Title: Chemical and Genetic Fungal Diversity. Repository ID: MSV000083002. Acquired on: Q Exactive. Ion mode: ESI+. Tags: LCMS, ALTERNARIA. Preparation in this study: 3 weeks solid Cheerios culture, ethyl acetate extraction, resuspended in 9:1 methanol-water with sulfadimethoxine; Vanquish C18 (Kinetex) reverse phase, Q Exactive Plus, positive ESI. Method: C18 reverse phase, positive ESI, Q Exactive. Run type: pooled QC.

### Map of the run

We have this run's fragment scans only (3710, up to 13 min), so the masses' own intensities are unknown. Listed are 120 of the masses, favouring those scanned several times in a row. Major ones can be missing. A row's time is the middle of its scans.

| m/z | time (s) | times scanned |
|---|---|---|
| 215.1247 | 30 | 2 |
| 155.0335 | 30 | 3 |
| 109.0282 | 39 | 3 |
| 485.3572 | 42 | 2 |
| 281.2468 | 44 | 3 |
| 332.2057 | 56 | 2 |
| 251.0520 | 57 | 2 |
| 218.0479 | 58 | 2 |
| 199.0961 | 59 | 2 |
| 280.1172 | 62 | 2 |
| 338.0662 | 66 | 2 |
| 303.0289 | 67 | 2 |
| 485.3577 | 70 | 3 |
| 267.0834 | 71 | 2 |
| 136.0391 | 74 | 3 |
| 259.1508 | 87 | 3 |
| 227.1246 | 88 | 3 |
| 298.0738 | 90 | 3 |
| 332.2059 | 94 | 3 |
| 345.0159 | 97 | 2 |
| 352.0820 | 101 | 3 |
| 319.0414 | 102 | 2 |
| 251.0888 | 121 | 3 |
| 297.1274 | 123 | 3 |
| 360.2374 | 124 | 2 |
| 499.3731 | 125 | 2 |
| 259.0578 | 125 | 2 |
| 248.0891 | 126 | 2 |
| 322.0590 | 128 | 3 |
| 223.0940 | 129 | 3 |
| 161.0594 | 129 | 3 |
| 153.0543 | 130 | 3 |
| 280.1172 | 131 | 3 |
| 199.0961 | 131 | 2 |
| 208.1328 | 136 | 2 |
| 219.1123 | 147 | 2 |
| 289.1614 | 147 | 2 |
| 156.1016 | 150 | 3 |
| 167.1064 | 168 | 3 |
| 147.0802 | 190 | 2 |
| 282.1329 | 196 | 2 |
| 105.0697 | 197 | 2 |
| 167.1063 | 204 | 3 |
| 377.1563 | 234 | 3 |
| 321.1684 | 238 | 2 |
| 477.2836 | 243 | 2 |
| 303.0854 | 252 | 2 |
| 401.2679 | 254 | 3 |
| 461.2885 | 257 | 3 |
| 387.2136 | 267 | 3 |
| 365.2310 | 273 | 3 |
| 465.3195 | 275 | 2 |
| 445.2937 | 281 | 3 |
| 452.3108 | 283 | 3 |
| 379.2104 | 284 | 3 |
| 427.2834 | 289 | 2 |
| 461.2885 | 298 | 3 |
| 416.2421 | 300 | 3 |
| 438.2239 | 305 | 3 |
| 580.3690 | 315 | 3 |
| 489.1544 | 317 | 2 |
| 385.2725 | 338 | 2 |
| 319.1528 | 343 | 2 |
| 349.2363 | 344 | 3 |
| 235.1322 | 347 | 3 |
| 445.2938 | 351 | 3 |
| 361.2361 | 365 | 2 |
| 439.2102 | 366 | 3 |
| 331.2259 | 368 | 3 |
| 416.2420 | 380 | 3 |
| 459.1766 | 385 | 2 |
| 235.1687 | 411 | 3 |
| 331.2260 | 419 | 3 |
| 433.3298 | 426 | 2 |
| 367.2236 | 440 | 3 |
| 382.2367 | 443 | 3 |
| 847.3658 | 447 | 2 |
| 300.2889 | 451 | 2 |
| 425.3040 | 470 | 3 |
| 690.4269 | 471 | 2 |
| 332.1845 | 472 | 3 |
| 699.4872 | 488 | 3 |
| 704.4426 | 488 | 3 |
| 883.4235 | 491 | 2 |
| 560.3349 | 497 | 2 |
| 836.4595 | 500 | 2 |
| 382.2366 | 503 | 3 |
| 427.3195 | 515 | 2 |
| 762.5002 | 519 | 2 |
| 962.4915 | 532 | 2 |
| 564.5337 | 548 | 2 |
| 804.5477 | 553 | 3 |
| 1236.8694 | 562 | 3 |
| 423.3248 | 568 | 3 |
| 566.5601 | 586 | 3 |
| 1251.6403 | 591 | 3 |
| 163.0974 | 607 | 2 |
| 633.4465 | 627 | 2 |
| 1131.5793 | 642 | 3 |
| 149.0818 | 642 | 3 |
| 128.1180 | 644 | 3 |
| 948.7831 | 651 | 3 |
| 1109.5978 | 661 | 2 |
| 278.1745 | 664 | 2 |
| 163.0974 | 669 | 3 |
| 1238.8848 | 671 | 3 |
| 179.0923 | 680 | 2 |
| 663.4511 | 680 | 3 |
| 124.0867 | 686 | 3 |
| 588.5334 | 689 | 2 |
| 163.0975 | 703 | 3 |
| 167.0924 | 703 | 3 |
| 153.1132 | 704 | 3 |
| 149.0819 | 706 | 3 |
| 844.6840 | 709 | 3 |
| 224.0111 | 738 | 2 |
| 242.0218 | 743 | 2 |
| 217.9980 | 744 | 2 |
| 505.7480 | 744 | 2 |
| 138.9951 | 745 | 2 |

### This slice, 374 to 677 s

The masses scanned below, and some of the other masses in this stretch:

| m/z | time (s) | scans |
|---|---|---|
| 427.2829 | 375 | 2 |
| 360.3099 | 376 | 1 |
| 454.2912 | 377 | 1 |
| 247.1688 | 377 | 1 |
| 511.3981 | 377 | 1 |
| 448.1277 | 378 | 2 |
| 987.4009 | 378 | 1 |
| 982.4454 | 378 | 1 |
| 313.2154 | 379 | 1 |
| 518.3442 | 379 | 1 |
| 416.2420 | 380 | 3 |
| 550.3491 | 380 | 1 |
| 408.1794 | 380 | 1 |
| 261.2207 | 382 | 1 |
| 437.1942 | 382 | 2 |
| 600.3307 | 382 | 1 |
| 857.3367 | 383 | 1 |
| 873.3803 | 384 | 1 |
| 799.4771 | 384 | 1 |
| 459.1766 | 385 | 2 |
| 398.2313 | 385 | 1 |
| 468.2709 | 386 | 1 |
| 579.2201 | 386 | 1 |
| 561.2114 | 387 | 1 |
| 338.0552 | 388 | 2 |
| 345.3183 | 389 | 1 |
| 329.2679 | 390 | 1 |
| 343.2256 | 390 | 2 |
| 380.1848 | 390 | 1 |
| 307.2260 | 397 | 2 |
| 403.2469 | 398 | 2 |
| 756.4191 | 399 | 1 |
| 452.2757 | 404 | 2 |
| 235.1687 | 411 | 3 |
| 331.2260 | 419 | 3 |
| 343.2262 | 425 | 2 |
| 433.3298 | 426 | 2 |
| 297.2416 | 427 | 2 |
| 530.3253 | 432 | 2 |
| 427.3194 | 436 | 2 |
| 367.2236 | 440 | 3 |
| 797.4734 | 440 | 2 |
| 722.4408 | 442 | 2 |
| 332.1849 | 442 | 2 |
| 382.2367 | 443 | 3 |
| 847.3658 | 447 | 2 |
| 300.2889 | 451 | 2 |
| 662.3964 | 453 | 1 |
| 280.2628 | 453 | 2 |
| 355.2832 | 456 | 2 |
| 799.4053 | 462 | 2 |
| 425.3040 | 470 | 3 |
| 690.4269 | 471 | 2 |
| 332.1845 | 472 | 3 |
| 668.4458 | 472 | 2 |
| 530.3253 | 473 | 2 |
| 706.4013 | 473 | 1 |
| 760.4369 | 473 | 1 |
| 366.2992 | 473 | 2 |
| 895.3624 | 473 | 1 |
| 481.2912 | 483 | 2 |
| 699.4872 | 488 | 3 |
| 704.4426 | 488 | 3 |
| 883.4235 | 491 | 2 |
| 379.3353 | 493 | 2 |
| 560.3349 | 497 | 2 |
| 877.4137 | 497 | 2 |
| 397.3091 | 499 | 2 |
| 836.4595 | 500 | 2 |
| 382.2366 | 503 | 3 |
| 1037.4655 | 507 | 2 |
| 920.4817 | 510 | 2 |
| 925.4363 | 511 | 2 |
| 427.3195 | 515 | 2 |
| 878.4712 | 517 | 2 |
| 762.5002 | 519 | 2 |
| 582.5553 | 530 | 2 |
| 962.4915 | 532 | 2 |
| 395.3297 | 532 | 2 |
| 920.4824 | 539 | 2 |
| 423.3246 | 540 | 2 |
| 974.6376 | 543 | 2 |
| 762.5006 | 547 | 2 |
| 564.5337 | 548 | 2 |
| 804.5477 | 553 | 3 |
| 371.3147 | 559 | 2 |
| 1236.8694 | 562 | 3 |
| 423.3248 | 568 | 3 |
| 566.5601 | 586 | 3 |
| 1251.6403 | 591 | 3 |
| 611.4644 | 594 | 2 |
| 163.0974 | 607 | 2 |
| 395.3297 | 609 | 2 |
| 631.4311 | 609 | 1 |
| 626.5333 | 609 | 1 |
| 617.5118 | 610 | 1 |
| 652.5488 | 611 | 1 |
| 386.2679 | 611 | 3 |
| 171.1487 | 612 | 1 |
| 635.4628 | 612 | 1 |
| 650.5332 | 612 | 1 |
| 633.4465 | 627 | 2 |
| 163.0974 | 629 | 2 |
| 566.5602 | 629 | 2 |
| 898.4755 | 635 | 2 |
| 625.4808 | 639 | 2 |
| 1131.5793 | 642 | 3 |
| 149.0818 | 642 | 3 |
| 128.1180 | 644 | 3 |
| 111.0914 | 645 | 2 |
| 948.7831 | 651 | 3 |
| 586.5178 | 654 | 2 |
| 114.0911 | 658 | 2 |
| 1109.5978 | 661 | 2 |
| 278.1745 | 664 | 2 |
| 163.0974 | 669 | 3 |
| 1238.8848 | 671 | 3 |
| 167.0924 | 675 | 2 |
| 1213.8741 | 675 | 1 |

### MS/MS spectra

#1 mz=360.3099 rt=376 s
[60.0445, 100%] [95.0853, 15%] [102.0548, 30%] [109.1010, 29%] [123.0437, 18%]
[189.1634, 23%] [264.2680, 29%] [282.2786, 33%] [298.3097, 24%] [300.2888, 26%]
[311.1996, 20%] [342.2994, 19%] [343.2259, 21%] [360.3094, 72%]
Ion formula C20H42NO4+; adduct and structure open. Confidence 1.00.
Fragment ions: 60.0445: C2H6NO+; 95.0853: C7H11+; 102.0548: C4H8NO2+; 109.1010: C8H13+; 123.0437: C7H7O2+; 189.1634: C14H21+; 264.2680: C18H34N+; 282.2786: C18H36NO+ (C2H6O3 lost); 298.3097: C19H40NO+ (CH2O3 lost); 300.2888: C18H38NO2+ (C2H4O2 lost); 342.2994: C20H40NO3+ (H2O lost); 360.3094: C20H42NO4+ (precursor)

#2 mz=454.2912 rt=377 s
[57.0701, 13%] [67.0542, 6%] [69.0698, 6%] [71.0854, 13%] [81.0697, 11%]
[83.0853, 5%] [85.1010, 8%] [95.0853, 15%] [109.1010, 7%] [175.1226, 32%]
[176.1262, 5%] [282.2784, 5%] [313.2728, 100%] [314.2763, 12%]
[M+H]+ of LPE 16:0, C21H44NO7P (rule-based lipid annotation).
Fragment ions: 57.0701: C4H9+; 67.0542: C5H7+; 69.0698: C5H9+; 71.0854: C5H11+; 81.0697: C6H9+; 83.0853: C6H11+; 85.1010: C6H13+; 95.0853: C7H11+; 109.1010: C8H13+; 282.2784: C18H36NO+ (C3H9O6P lost); 313.2728: C19H37O3+ (C2H8NO4P lost)

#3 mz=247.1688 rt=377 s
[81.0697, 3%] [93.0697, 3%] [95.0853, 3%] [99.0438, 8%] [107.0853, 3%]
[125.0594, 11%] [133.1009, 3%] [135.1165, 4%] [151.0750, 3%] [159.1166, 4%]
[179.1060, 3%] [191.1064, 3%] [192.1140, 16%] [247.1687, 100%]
Ion formula C16H23O2+; adduct and structure open. Confidence 0.99.
Fragment ions: 81.0697: C6H9+ (C10H14O2 lost); 93.0697: C7H9+ (C9H14O2 lost); 95.0853: C7H11+ (C9H12O2 lost); 99.0438: C5H7O2+ (C11H16 lost); 107.0853: C8H11+ (C8H12O2 lost); 125.0594: C7H9O2+ (C9H14 lost); 133.1009: C10H13+ (C6H10O2 lost); 135.1165: C10H15+ (C6H8O2 lost); 151.0750: C9H11O2+ (C7H12 lost); 159.1166: C12H15+ (C4H8O2 lost); 179.1060: C11H15O2+ (C5H8 lost); 191.1064: C12H15O2+ (C4H8 lost); 192.1140: C12H16O2+•; 247.1687: C16H23O2+ (precursor)

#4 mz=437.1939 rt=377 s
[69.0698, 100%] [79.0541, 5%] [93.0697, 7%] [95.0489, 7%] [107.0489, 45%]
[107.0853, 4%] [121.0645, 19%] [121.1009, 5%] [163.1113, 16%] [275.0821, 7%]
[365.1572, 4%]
Tentative composition C26H29O6+. Confidence 0.56.
Fragment ions: 69.0698: C5H9+; 79.0541: C6H7+; 93.0697: C7H9+; 95.0489: C6H7O+; 107.0489: C7H7O+; 107.0853: C8H11+; 121.0645: C8H9O+; 121.1009: C9H13+; 163.1113: C11H15O+

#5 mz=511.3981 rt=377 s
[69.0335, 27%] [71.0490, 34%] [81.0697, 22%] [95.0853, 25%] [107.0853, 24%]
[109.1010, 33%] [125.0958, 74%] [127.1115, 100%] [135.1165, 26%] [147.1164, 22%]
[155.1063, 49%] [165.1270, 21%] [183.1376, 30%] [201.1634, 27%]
C30H55O6+; most likely C30H54O6 as [M+H]+. No structure assigned. Confidence 0.93. Likely class: Prenol lipids.
Fragment ions: 69.0335: C4H5O+; 71.0490: C4H7O+; 81.0697: C6H9+; 95.0853: C7H11+; 107.0853: C8H11+; 109.1010: C8H13+; 125.0958: C8H13O+; 127.1115: C8H15O+; 135.1165: C10H15+; 147.1164: C11H15+; 155.1063: C9H15O2+; 165.1270: C11H17O+; 183.1376: C11H19O2+; 201.1634: C15H21+

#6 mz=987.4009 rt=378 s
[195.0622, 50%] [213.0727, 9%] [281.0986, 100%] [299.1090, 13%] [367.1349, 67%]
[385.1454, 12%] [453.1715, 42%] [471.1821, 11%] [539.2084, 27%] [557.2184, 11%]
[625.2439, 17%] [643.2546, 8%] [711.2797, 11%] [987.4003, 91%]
C44H68NaO23+; most likely C44H68O23 as [M+Na]+. No structure assigned. Confidence 0.95. Likely class: Carboxylic acids and derivatives.
Fragment ions: 195.0622: C8H12NaO4+; 213.0727: C8H14NaO5+; 281.0986: C12H18NaO6+; 299.1090: C12H20NaO7+; 367.1349: C16H24NaO8+; 385.1454: C16H26NaO9+; 453.1715: C20H30NaO10+; 471.1821: C20H32NaO11+; 557.2184: C24H38NaO13+; 625.2439: C28H42NaO14+; 643.2546: C28H44NaO15+; 711.2797: C32H48NaO16+; 987.4003: C44H68NaO23+ (precursor)
Chance of each structure for C44H68O23 [M+Na]+: CC(O)CC(=O)OC(C)CC(=O)OC(C)CC(=O)OC(C)CC(=O)OC(C)CC(=O)OC(C)CC(=O)OC(C)CC(=O)OC(C)CC(=O)OC(C)CC(=O)OC(C)CC(=O)OC(C)CC(=O)O (in silico): 0.22; something else: 0.78

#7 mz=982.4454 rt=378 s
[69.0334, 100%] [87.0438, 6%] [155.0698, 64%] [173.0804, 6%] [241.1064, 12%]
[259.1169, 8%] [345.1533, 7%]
Appears at about the same time as scan 6, and together they fit one molecule, C44H68O23, as [M+Na]+ there and [M+NH4]+ here. The ion is then C44H72NO23+.
Fragment ions: 69.0334: C4H5O+; 87.0438: C4H7O2+; 155.0698: C8H11O3+; 173.0804: C8H13O4+; 241.1064: C12H17O5+; 259.1169: C12H19O6+; 345.1533: C16H25O8+
Chance of each structure for C44H68O23 [M+NH4]+: CC(O)CC(=O)OC(C)CC(=O)OC(C)CC(=O)OC(C)CC(=O)OC(C)CC(=O)OC(C)CC(=O)OC(C)CC(=O)OC(C)CC(=O)OC(C)CC(=O)OC(C)CC(=O)OC(C)CC(=O)O (in silico): 0.19; something else: 0.81

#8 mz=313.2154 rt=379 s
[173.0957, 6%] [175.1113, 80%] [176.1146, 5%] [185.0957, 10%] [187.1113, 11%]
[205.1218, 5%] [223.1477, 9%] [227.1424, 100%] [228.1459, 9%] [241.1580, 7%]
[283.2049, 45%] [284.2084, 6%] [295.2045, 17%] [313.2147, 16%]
Ion formula C21H29O2+; adduct and structure open. Confidence 1.00.
Fragment ions: 173.0957: C12H13O+ (C9H16O lost); 175.1113: C12H15O+ (C9H14O lost); 185.0957: C13H13O+ (C8H16O lost); 187.1113: C13H15O+ (C8H14O lost); 205.1218: C13H17O2+ (C8H12 lost); 223.1477: C17H19+ (C4H10O2 lost); 227.1424: C16H19O+ (C5H10O lost); 241.1580: C17H21O+ (C4H8O lost); 283.2049: C20H27O+ (CH2O lost); 295.2045: C21H27O+ (H2O lost); 313.2147: C21H29O2+ (precursor)

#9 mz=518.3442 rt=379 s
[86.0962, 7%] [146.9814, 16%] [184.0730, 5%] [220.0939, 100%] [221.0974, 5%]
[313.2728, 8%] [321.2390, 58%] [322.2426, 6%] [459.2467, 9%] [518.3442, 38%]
Tentative composition C28H49NNaO6+. Confidence 0.63.
Fragment ions: 86.0962: C5H12N+; 220.0939: C10H15NNaO3+; 313.2728: C19H37O3+; 321.2390: C18H34NaO3+ (C10H15NO3 lost); 518.3442: C28H49NNaO6+ (precursor)

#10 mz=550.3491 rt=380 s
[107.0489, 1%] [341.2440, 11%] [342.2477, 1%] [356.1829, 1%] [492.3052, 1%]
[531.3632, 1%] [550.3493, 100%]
C32H49NNaO5+; most likely C32H49NO5 as [M+Na]+. No structure assigned. Another ion of the same compound would help confirm this. Confidence 0.85.
Fragment ions: 107.0489: C7H7O+; 341.2440: C21H34NaO2+; 356.1829: C19H27NNaO4+ (C13H22O lost); 550.3493: C32H49NNaO5+ (precursor)

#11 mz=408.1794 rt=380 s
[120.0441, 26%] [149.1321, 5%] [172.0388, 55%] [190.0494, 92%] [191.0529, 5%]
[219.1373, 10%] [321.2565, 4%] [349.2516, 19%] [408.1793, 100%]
Tentative composition C24H26NO5+. Confidence 0.76.
Fragment ions: 120.0441: C7H6NO+; 149.1321: C11H17+; 172.0388: C10H6NO2+; 190.0494: C10H8NO3+; 219.1373: C14H19O2+ (C10H7NO3 lost); 408.1793: C24H26NO5+ (precursor)

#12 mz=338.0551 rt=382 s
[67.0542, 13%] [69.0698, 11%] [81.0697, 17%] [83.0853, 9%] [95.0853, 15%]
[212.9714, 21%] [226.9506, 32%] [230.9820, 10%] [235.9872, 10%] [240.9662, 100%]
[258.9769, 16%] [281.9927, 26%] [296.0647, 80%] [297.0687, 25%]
Likely inorganic or metal-containing ion. A better scan would help confirm this. Confidence 0.78.

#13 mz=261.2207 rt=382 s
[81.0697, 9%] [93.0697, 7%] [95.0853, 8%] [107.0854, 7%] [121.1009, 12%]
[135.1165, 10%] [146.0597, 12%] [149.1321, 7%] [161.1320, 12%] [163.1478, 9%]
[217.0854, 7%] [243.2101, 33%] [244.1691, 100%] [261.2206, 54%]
Ion formula C18H29O+; adduct and structure open. Possibly formed in the source.

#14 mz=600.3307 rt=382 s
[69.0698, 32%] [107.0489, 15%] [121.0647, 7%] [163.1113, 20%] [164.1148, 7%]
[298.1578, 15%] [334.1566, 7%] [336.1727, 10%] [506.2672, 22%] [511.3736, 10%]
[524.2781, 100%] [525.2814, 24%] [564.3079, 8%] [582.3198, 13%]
C37H46NO6+; most likely C37H45NO6 as [M+H]+. No structure assigned. Confidence 0.82.
Fragment ions: 69.0698: C5H9+; 107.0489: C7H7O+; 121.0647: C8H9O+; 163.1113: C11H15O+; 298.1578: C22H20N+; 506.2672: C34H36NO3+; 524.2781: C34H38NO4+ (C3H8O2 lost); 564.3079: C37H42NO4+ (2 H2O lost); 582.3198: C37H44NO5+ (H2O lost)

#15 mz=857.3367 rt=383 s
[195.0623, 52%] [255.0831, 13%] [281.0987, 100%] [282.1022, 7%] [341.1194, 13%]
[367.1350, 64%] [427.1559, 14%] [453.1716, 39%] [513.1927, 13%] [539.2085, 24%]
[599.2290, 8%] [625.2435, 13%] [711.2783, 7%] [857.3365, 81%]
C38H58NaO20+; most likely C38H58O20 as [M+Na]+. No structure assigned. Confidence 0.81.
Fragment ions: 195.0623: C8H12NaO4+; 255.0831: C10H16NaO6+; 281.0987: C12H18NaO6+; 341.1194: C14H22NaO8+; 367.1350: C16H24NaO8+; 427.1559: C18H28NaO10+; 453.1716: C20H30NaO10+; 513.1927: C22H34NaO12+; 539.2085: C24H36NaO12+; 599.2290: C26H40NaO14+; 625.2435: C28H42NaO14+; 857.3365: C38H58NaO20+ (precursor)
Chance of each structure for C38H58O20 [M+Na]+: CC(=O)OC(C)CC(=O)OC(C)CC(=O)OC(C)CC(=O)OC(C)CC(=O)OC(C)CC(=O)OC(C)CC(=O)OC(C)CC(=O)OC(C)CC(=O)OC(C)CC(=O)O (in silico): 0.22; something else: 0.78

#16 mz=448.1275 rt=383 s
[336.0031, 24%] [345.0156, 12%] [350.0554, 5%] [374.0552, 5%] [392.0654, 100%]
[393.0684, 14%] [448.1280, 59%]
Likely metal adduct ion. Confidence 0.50.

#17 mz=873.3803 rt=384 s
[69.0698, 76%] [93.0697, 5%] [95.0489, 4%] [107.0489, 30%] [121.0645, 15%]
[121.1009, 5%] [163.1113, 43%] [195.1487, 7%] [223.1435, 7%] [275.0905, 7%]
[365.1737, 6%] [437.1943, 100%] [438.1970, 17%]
The ion at 437.1943 would be the monomer if this is a proton-bound dimer. Fragments with one fitting formula: 163.1113 C11H15O+, 121.0645 C8H9O+, 107.0489 C7H7O+, 93.0697 C7H9+, 69.0698 C5H9+.

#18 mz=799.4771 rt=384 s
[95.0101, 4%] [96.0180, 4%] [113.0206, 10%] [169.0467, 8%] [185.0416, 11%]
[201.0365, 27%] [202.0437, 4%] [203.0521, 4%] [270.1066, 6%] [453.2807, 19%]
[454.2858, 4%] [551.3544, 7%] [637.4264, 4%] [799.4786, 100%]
Tentative composition C40H72NaO14+. Confidence 0.56.
Fragment ions: 95.0101: C3H4NaO2+; 113.0206: C3H6NaO3+; 169.0467: C6H10NaO4+; 185.0416: C6H10NaO5+; 201.0365: C6H10NaO6+; 203.0521: C6H12NaO6+; 453.2807: C23H42NaO7+; 551.3544: C29H52NaO8+; 637.4264: C34H62NaO9+ (C6H10O5 lost); 799.4786: C40H72NaO14+ (precursor)
Chance of each structure for C40H72O14 [M+Na]+: Roselipin 1B, CCC(C)CC(C)CC(C)C(OC1OC(CO)C(O)C(O)C1O)C(C)C=C(C)C(O)C(C)C=C(C)C(O)C(C)C=C(C)C(=O)OCC(O)C(O)C(O)CO: 0.27; CCC(C)CC(C)CC(C)C(OC1OC(CO)C(O)C(O)C1O)C(C)C=C(C)CC(C)(O)C=C(C)C(O)C(C)C=C(C)C(=O)OCC(O)C(O)C(O)CO: 0.03; something else: 0.70

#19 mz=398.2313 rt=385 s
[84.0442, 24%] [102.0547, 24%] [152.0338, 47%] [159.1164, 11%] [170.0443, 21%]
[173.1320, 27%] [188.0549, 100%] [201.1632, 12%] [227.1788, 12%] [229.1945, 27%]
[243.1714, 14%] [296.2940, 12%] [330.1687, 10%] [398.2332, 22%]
C24H32NO4+; most likely C24H31NO4 as [M+H]+. No structure assigned. Confidence 0.93. Likely class: Pyrrolines.
Fragment ions: 84.0442: C4H6NO+; 102.0547: C4H8NO2+; 152.0338: C7H6NO3+; 159.1164: C12H15+; 170.0443: C7H8NO4+; 173.1320: C13H17+; 201.1632: C15H21+ (C9H11NO4 lost); 227.1788: C17H23+ (C7H9NO4 lost); 229.1945: C17H25+ (C7H7NO4 lost); 330.1687: C19H24NO4+ (C5H8 lost); 398.2332: C24H32NO4+ (precursor)
Chance of each structure for C24H31NO4 [M+H]+: Altercrasin E, CC=CC1C=C2C=CC3CC(C)CCC3C2(C)C(=O)C12C(=O)NC(C(C)O)C2=O: 0.15; CC=CC=CC1C=CC2CC(C)C=CC2C1(C)C(O)=C1C(=O)NC(C(C)O)C1=O (in silico): 0.10; something else: 0.75

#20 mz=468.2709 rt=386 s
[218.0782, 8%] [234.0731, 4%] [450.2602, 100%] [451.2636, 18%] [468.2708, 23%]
C26H39NNaO5+; most likely C26H39NO5 as [M+Na]+. No structure assigned. Confidence 0.88.
Fragment ions: 218.0782: C10H13NNaO3+; 234.0731: C10H13NNaO4+; 450.2602: C26H37NNaO4+ (H2O lost); 468.2708: C26H39NNaO5+ (precursor)

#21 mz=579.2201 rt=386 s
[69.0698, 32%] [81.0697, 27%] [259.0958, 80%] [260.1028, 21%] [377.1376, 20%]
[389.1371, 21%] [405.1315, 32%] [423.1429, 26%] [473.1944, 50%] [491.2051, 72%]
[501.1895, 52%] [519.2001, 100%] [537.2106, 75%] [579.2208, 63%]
C32H35O10+; most likely C32H34O10 as [M+H]+. No structure assigned. Confidence 0.73.
Fragment ions: 69.0698: C5H9+; 81.0697: C6H9+; 259.0958: C15H15O4+; 260.1028: C15H16O4+•; 377.1376: C23H21O5+; 389.1371: C24H21O5+ (C8H14O5 lost); 405.1315: C24H21O6+ (C8H14O4 lost); 423.1429: C24H23O7+ (C8H12O3 lost); 473.1944: C29H29O6+ (C3H6O4 lost); 491.2051: C29H31O7+ (C3H4O3 lost); 501.1895: C30H29O7+ (C2H6O3 lost); 519.2001: C30H31O8+ (C2H4O2 lost); 537.2106: C30H33O9+ (C2H2O lost); 579.2208: C32H35O10+ (precursor)

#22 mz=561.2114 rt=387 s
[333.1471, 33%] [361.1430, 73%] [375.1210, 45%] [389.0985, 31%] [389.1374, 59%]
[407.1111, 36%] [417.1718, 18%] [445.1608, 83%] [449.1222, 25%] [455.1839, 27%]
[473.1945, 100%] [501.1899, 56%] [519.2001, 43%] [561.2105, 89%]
Precursor loses C2H2O to 519.2001, C2H4O2 to 501.1899.

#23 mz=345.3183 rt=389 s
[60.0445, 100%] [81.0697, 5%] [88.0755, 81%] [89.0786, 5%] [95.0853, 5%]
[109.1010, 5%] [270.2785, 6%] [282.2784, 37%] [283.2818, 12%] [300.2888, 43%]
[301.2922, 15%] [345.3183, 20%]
Tentative composition C20H42NO3+. What was isolated is the M+1 isotope of that ion. Confidence 0.75.

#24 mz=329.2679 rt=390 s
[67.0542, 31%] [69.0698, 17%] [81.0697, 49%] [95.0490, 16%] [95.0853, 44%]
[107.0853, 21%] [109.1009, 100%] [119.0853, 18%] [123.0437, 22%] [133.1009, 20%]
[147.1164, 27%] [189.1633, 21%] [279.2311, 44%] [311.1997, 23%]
Tentatively the lipid FA 19:1;O2 (C19H36O4, [M+H]+). Confidence 0.52.
Fragment ions: 67.0542: C5H7+; 69.0698: C5H9+; 81.0697: C6H9+; 95.0490: C6H7O+; 95.0853: C7H11+; 107.0853: C8H11+; 109.1009: C8H13+; 119.0853: C9H11+; 123.0437: C7H7O2+; 133.1009: C10H13+; 147.1164: C11H15+; 279.2311: C18H31O2+

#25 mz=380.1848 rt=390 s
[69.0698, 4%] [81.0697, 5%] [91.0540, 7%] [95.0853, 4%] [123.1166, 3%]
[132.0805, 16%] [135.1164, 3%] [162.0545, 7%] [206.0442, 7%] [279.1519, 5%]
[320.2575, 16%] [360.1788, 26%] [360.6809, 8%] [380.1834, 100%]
Precursor loses HF to 360.1788. Fragments with one fitting formula: 135.1164 C10H15+, 132.0805 C9H10N+, 123.1166 C9H15+, 95.0853 C7H11+, 91.0540 C7H7+, 81.0697 C6H9+, 69.0698 C5H9+.

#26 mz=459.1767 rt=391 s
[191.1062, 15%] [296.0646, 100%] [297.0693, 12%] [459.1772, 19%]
C26H28NaO6+; most likely C26H28O6 as [M+Na]+. No structure assigned. Confidence 0.84.
Fragment ions: 191.1062: C12H15O2+; 296.0646: C15H13NaO5+•; 459.1772: C26H28NaO6+ (precursor)

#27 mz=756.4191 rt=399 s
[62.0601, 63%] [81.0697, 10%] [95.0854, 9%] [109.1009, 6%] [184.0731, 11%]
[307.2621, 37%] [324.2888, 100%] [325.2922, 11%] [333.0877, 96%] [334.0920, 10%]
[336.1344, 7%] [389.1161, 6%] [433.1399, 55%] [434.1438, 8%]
Fragments with one fitting formula: 109.1009 C8H13+, 95.0854 C7H11+, 81.0697 C6H9+, 62.0601 C2H8NO+.

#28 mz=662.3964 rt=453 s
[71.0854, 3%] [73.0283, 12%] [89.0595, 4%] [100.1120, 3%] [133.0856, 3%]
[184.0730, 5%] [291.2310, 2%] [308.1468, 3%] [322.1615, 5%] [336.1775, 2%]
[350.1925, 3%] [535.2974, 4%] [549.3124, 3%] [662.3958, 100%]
Fragments with one fitting formula: 133.0856 C6H13O3+, 100.1120 C6H14N+, 89.0595 C4H9O2+, 73.0283 C3H5O2+, 71.0854 C5H11+. Candidate ion formulas, none certain: C33H57N3NaO9+, score 0.46.

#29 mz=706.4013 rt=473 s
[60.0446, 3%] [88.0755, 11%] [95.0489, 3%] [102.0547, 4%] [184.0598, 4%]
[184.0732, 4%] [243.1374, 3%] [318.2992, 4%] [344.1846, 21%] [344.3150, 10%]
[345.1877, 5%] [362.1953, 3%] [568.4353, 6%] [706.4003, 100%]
[M+K]+ of C35H61N3O9; a weak lead is CCC(C)C1OC(=O)C(CC(C)C)N(C)C(=O)C(C(C)C)OC(=O)C(C(C)C)N(C)C(=O)C(C(C)C)OC(=O)C(C(C)C)N(C)C1=O or something close to it. Confidence 0.51. Likely class: Peptidomimetics. Another ion of the same compound would help confirm this.
Fragment ions: 60.0446: C2H6NO+; 88.0755: C4H10NO+; 95.0489: C6H7O+; 102.0547: C4H8NO2+; 184.0598: C8H10NO4+; 243.1374: C16H19O2+; 318.2992: C18H40NO3+; 344.1846: C20H26NO4+; 344.3150: C20H42NO3+; 362.1953: C20H28NO5+; 706.4003: C35H61KN3O9+ (precursor)

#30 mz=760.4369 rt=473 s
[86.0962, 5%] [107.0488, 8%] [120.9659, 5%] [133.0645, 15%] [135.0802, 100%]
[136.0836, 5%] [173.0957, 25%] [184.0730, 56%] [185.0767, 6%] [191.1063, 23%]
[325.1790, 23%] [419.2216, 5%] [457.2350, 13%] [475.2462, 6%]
Fragments with one fitting formula: 135.0802 C9H11O+, 107.0488 C7H7O+, 86.0962 C5H12N+.

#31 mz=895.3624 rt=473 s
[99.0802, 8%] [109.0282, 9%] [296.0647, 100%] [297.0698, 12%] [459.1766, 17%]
Fragments with one fitting formula: 109.0282 C6H5O2+, 99.0802 C6H11O+.

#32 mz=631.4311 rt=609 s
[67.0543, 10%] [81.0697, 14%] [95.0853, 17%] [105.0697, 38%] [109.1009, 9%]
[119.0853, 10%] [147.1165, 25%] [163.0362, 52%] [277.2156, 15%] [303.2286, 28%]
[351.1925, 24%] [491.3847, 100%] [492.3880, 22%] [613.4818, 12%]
C39H60NaO5+; most likely C39H60O5 as [M+Na]+. No structure assigned. Confidence 0.77.
Fragment ions: 67.0543: C5H7+; 81.0697: C6H9+; 95.0853: C7H11+; 105.0697: C8H9+; 109.1009: C8H13+; 119.0853: C9H11+; 147.1165: C11H15+; 163.0362: C7H8NaO3+; 277.2156: C18H29O2+; 303.2286: C18H32NaO2+; 351.1925: C21H28NaO3+; 491.3847: C32H52NaO2+ (C7H8O3 lost)

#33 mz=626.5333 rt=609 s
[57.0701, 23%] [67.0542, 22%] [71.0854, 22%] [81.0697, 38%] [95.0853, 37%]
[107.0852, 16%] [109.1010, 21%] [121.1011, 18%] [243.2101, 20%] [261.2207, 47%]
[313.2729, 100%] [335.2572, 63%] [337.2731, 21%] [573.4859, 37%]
Tentative composition C37H72NO6+.
Fragment ions: 57.0701: C4H9+; 67.0542: C5H7+; 71.0854: C5H11+; 81.0697: C6H9+; 95.0853: C7H11+; 107.0852: C8H11+; 109.1010: C8H13+; 121.1011: C9H13+; 243.2101: C18H27+; 261.2207: C18H29O+; 313.2729: C19H37O3+; 335.2572: C21H35O3+; 337.2731: C21H37O3+; 573.4859: C37H65O4+ (2 H2O + NH3 lost)

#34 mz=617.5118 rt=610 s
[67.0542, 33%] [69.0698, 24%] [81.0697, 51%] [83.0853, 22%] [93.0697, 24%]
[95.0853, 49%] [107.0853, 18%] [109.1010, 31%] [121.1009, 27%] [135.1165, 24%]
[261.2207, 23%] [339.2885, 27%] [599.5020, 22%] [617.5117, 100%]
Tentative composition C39H69O5+. Confidence 0.70.
Fragment ions: 67.0542: C5H7+; 69.0698: C5H9+; 81.0697: C6H9+; 83.0853: C6H11+; 93.0697: C7H9+; 95.0853: C7H11+; 107.0853: C8H11+; 109.1010: C8H13+; 121.1009: C9H13+; 135.1165: C10H15+; 261.2207: C18H29O+; 339.2885: C21H39O3+; 599.5020: C39H67O4+ (H2O lost); 617.5117: C39H69O5+ (precursor)

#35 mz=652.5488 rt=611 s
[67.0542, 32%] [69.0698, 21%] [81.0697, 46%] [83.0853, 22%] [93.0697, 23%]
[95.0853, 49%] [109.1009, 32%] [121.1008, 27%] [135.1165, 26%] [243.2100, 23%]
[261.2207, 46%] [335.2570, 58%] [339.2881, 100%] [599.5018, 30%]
Tentative composition C39H74NO6+.
Fragment ions: 67.0542: C5H7+; 69.0698: C5H9+; 81.0697: C6H9+; 83.0853: C6H11+; 93.0697: C7H9+; 95.0853: C7H11+; 109.1009: C8H13+; 121.1008: C9H13+; 135.1165: C10H15+; 243.2100: C18H27+; 261.2207: C18H29O+; 335.2570: C21H35O3+; 339.2881: C21H39O3+; 599.5018: C39H67O4+ (2 H2O + NH3 lost)

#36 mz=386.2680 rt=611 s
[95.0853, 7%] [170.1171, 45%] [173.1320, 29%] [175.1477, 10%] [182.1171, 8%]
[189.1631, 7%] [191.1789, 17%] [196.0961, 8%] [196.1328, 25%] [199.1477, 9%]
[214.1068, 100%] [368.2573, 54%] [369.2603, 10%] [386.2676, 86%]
C24H36NO3+; most likely C24H35NO3 as [M+H]+. No structure assigned. Confidence 0.92.
Fragment ions: 95.0853: C7H11+; 170.1171: C9H16NO2+; 173.1320: C13H17+; 175.1477: C13H19+; 182.1171: C10H16NO2+; 189.1631: C14H21+ (C10H15NO3 lost); 191.1789: C14H23+ (C10H13NO3 lost); 196.0961: C10H14NO3+ (C14H22 lost); 196.1328: C11H18NO2+ (C13H18O lost); 199.1477: C15H19+ (C9H17NO3 lost); 368.2573: C24H34NO2+ (H2O lost); 386.2676: C24H36NO3+ (precursor)

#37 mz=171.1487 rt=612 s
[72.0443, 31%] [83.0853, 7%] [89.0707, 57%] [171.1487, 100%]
C9H19N2O+; most likely C9H18N2O as [M+H]+. No structure assigned. Confidence 0.90.
Fragment ions: 72.0443: C3H6NO+ (C6H13N lost); 83.0853: C6H11+ (C3H8N2O lost); 89.0707: C3H9N2O+ (C6H10 lost); 171.1487: C9H19N2O+ (precursor)
Chance of each structure for C9H18N2O [M+H]+: 3-Cyclohexyl-1,1-dimethylurea, CN(C)C(=O)NC1CCCCC1: 0.28; something else: 0.72

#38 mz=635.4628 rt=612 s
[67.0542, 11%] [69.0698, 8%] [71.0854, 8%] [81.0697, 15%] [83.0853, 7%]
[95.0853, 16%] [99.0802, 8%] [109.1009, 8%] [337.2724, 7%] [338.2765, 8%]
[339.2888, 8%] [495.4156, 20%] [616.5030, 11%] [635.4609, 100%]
Tentative composition C39H64NaO5+. Another ion of the same compound would help confirm this. Confidence 0.74.
Fragment ions: 67.0542: C5H7+; 69.0698: C5H9+; 71.0854: C5H11+; 81.0697: C6H9+; 83.0853: C6H11+; 95.0853: C7H11+; 99.0802: C6H11O+; 109.1009: C8H13+; 337.2724: C21H37O3+; 339.2888: C21H39O3+; 495.4156: C32H56NaO2+ (C7H8O3 lost); 635.4609: C39H64NaO5+ (precursor)

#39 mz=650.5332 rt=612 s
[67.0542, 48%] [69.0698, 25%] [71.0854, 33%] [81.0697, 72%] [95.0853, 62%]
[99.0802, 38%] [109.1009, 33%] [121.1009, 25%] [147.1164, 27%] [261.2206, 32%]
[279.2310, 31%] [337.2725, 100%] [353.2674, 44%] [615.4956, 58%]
Tentative composition C39H72NO6+.
Fragment ions: 67.0542: C5H7+; 69.0698: C5H9+; 71.0854: C5H11+; 81.0697: C6H9+; 95.0853: C7H11+; 99.0802: C6H11O+; 109.1009: C8H13+; 121.1009: C9H13+; 147.1164: C11H15+; 261.2206: C18H29O+; 279.2310: C18H31O2+; 337.2725: C21H37O3+; 353.2674: C21H37O4+; 615.4956: C39H67O5+ (H2O + NH3 lost)

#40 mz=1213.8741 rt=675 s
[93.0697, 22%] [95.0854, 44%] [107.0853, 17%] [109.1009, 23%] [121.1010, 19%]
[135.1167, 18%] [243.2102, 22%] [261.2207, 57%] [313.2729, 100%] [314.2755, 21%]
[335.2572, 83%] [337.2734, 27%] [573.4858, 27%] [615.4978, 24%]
C64H126NO17S+; most likely C64H122O17S as [M+NH4]+. No structure assigned. What was isolated is the M+1 isotope of that ion. Confidence 0.73.

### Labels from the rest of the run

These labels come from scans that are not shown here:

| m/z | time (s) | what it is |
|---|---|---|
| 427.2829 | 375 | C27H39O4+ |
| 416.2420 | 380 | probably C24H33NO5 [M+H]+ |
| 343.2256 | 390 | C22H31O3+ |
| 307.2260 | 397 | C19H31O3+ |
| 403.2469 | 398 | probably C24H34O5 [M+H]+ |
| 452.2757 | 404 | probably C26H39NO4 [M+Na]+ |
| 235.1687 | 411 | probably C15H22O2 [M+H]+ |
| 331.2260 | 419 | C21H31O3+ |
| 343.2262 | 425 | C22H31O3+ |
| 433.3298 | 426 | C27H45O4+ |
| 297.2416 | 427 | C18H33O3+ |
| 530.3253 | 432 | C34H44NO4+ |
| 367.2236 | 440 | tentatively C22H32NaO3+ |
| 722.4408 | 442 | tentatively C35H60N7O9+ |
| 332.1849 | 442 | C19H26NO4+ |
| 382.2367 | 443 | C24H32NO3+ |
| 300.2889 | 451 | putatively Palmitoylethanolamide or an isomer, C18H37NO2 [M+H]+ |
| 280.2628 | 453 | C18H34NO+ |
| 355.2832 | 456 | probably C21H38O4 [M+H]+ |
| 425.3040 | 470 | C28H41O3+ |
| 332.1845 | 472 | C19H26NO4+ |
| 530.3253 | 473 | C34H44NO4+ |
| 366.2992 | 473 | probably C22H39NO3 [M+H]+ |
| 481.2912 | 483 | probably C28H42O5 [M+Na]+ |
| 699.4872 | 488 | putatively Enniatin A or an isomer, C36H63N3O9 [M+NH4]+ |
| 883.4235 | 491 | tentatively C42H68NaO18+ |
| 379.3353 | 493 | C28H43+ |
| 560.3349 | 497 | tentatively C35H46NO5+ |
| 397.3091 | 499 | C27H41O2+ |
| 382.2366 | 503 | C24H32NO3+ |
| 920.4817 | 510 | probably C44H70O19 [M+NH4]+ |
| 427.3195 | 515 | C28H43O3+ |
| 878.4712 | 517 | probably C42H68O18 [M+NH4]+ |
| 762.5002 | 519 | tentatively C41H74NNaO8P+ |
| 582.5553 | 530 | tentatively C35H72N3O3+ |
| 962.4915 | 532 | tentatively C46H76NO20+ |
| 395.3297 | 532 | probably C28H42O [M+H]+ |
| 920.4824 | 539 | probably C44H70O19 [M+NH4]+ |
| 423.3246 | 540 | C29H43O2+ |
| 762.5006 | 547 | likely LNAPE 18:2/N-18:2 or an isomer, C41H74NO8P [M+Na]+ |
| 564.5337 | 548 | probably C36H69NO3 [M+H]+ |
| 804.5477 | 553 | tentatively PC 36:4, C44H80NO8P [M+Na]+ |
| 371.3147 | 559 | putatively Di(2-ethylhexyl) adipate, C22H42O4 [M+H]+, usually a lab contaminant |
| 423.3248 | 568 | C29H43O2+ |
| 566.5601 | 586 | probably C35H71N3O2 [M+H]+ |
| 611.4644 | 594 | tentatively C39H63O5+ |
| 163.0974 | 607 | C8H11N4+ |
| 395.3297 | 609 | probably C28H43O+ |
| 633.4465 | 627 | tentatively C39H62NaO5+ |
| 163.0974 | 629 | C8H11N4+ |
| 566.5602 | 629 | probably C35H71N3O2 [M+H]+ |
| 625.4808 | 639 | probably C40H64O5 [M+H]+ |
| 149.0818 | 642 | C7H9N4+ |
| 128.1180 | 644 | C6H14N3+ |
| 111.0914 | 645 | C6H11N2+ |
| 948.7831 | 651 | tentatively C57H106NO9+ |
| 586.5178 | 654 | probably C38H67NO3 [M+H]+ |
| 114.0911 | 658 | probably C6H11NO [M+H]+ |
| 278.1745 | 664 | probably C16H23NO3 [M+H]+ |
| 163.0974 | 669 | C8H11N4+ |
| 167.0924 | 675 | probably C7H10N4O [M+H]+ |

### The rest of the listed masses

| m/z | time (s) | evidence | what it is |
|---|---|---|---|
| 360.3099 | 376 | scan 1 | C20H42NO4+ |
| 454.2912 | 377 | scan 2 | LPE 16:0, C21H44NO7P [M+H]+ |
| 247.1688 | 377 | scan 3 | C16H23O2+ |
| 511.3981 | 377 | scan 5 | probably C30H54O6 [M+H]+ |
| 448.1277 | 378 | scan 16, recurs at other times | probably a metal adduct ion (perhaps background, or a peak's tail) |
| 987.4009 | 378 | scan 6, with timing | probably [M+Na]+ of the molecule that gives 982.4454 (C44H68O23) |
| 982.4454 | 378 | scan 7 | probably C44H68O23 [M+NH4]+ |
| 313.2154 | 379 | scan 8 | C21H29O2+ |
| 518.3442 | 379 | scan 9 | tentatively C28H49NNaO6+ |
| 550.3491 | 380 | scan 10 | probably C32H49NO5 [M+Na]+ |
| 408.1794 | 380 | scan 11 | tentatively C24H26NO5+ |
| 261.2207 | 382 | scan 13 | probably C18H29O+ |
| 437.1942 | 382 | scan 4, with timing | probably [M+H]+ of the molecule that gives 459.1766 (C26H28O6) |
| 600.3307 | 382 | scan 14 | probably C37H45NO6 [M+H]+ |
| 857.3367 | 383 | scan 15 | probably C38H58O20 [M+Na]+ |
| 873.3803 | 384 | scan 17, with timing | probably [2M+H]+ of the molecule that gives 459.1766 (C26H28O6) |
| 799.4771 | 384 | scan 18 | tentatively C40H72NaO14+ |
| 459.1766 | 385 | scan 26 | probably C26H28O6 [M+Na]+ |
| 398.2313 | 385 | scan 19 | probably C24H31NO4 [M+H]+ |
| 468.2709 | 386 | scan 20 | probably C26H39NO5 [M+Na]+ |
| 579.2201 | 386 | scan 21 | probably C32H34O10 [M+H]+ |
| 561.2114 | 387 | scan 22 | unknown |
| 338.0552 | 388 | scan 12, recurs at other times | probably an inorganic or metal-containing ion (perhaps background, or a peak's tail) |
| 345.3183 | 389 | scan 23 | perhaps an isotope peak of C20H42NO3+ |
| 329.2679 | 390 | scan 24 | tentatively FA 19:1;O2, C19H36O4 [M+H]+ |
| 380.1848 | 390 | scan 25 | unknown |
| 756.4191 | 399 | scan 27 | unknown |
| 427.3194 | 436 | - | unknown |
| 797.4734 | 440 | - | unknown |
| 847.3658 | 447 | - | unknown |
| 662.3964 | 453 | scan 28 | unknown |
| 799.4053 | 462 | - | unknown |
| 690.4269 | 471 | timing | probably [M+Na]+ of the molecule that gives 706.4013 (C35H61N3O9) |
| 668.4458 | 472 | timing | probably [M+H]+ of the molecule that gives 706.4013 (C35H61N3O9) |
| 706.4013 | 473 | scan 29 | tentatively CCC(C)C1OC(=O)C(CC(C)C)N(C)C(=O)C(C(C)C)OC(=O)C(C(C)C)N(C)C(=O)C(C(C)C)OC(=O)C(C(C)C)N(C)C1=O or an isomer, C35H61N3O9 [M+K]+ |
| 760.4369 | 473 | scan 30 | unknown |
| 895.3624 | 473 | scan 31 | unknown |
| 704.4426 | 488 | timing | probably [M+Na]+ of the molecule that gives 699.4872 (putatively Enniatin A or an isomer) |
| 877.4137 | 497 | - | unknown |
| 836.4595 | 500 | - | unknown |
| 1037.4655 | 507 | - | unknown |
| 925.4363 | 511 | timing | probably [M+Na]+ of the molecule that gives 920.4817 (C44H70O19) |
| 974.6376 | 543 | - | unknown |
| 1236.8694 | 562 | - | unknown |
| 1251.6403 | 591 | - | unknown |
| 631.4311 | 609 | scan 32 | probably C39H60O5 [M+Na]+ |
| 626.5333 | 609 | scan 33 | tentatively C37H72NO6+ |
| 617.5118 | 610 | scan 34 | tentatively C39H69O5+ |
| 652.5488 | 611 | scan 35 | tentatively C39H74NO6+ |
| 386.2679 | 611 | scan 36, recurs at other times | probably C24H35NO3 [M+H]+ (perhaps background, or a peak's tail) |
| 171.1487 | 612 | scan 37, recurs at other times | probably C9H18N2O [M+H]+ (perhaps background, or a peak's tail) |
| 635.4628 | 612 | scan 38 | tentatively C39H64NaO5+ |
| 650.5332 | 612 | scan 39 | tentatively C39H72NO6+ |
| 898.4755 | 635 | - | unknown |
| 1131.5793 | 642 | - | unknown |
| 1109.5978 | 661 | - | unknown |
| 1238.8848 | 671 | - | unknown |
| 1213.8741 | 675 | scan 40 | perhaps an isotope peak of C64H126NO17S+ |

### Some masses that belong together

- At 378 s, 2 masses probably come from one molecule, C44H68O23: 982.4454 [M+NH4]+ and 987.4009 [M+Na]+.
- At 385 s, 3 masses probably come from one molecule, C26H28O6: 459.1766 [M+Na]+, 437.1942 [M+H]+ and 873.3803 [2M+H]+.
- At 473 s, 3 masses probably come from one molecule, tentatively CCC(C)C1OC(=O)C(CC(C)C)N(C)C(=O)C(C(C)C)OC(=O)C(C(C)C)N(C)C(=O)C(C(C)C)OC(=O)C(C(C)C)N(C)C1=O or an isomer (C35H61N3O9): 706.4013 [M+K]+, 668.4458 [M+H]+ and 690.4269 [M+Na]+.
- At 488 s, 2 masses probably come from one molecule, putatively Enniatin A or an isomer (C36H63N3O9): 699.4872 [M+NH4]+ and 704.4426 [M+Na]+.
- At 510 s, 2 masses probably come from one molecule, C44H70O19: 920.4817 [M+NH4]+ and 925.4363 [M+Na]+.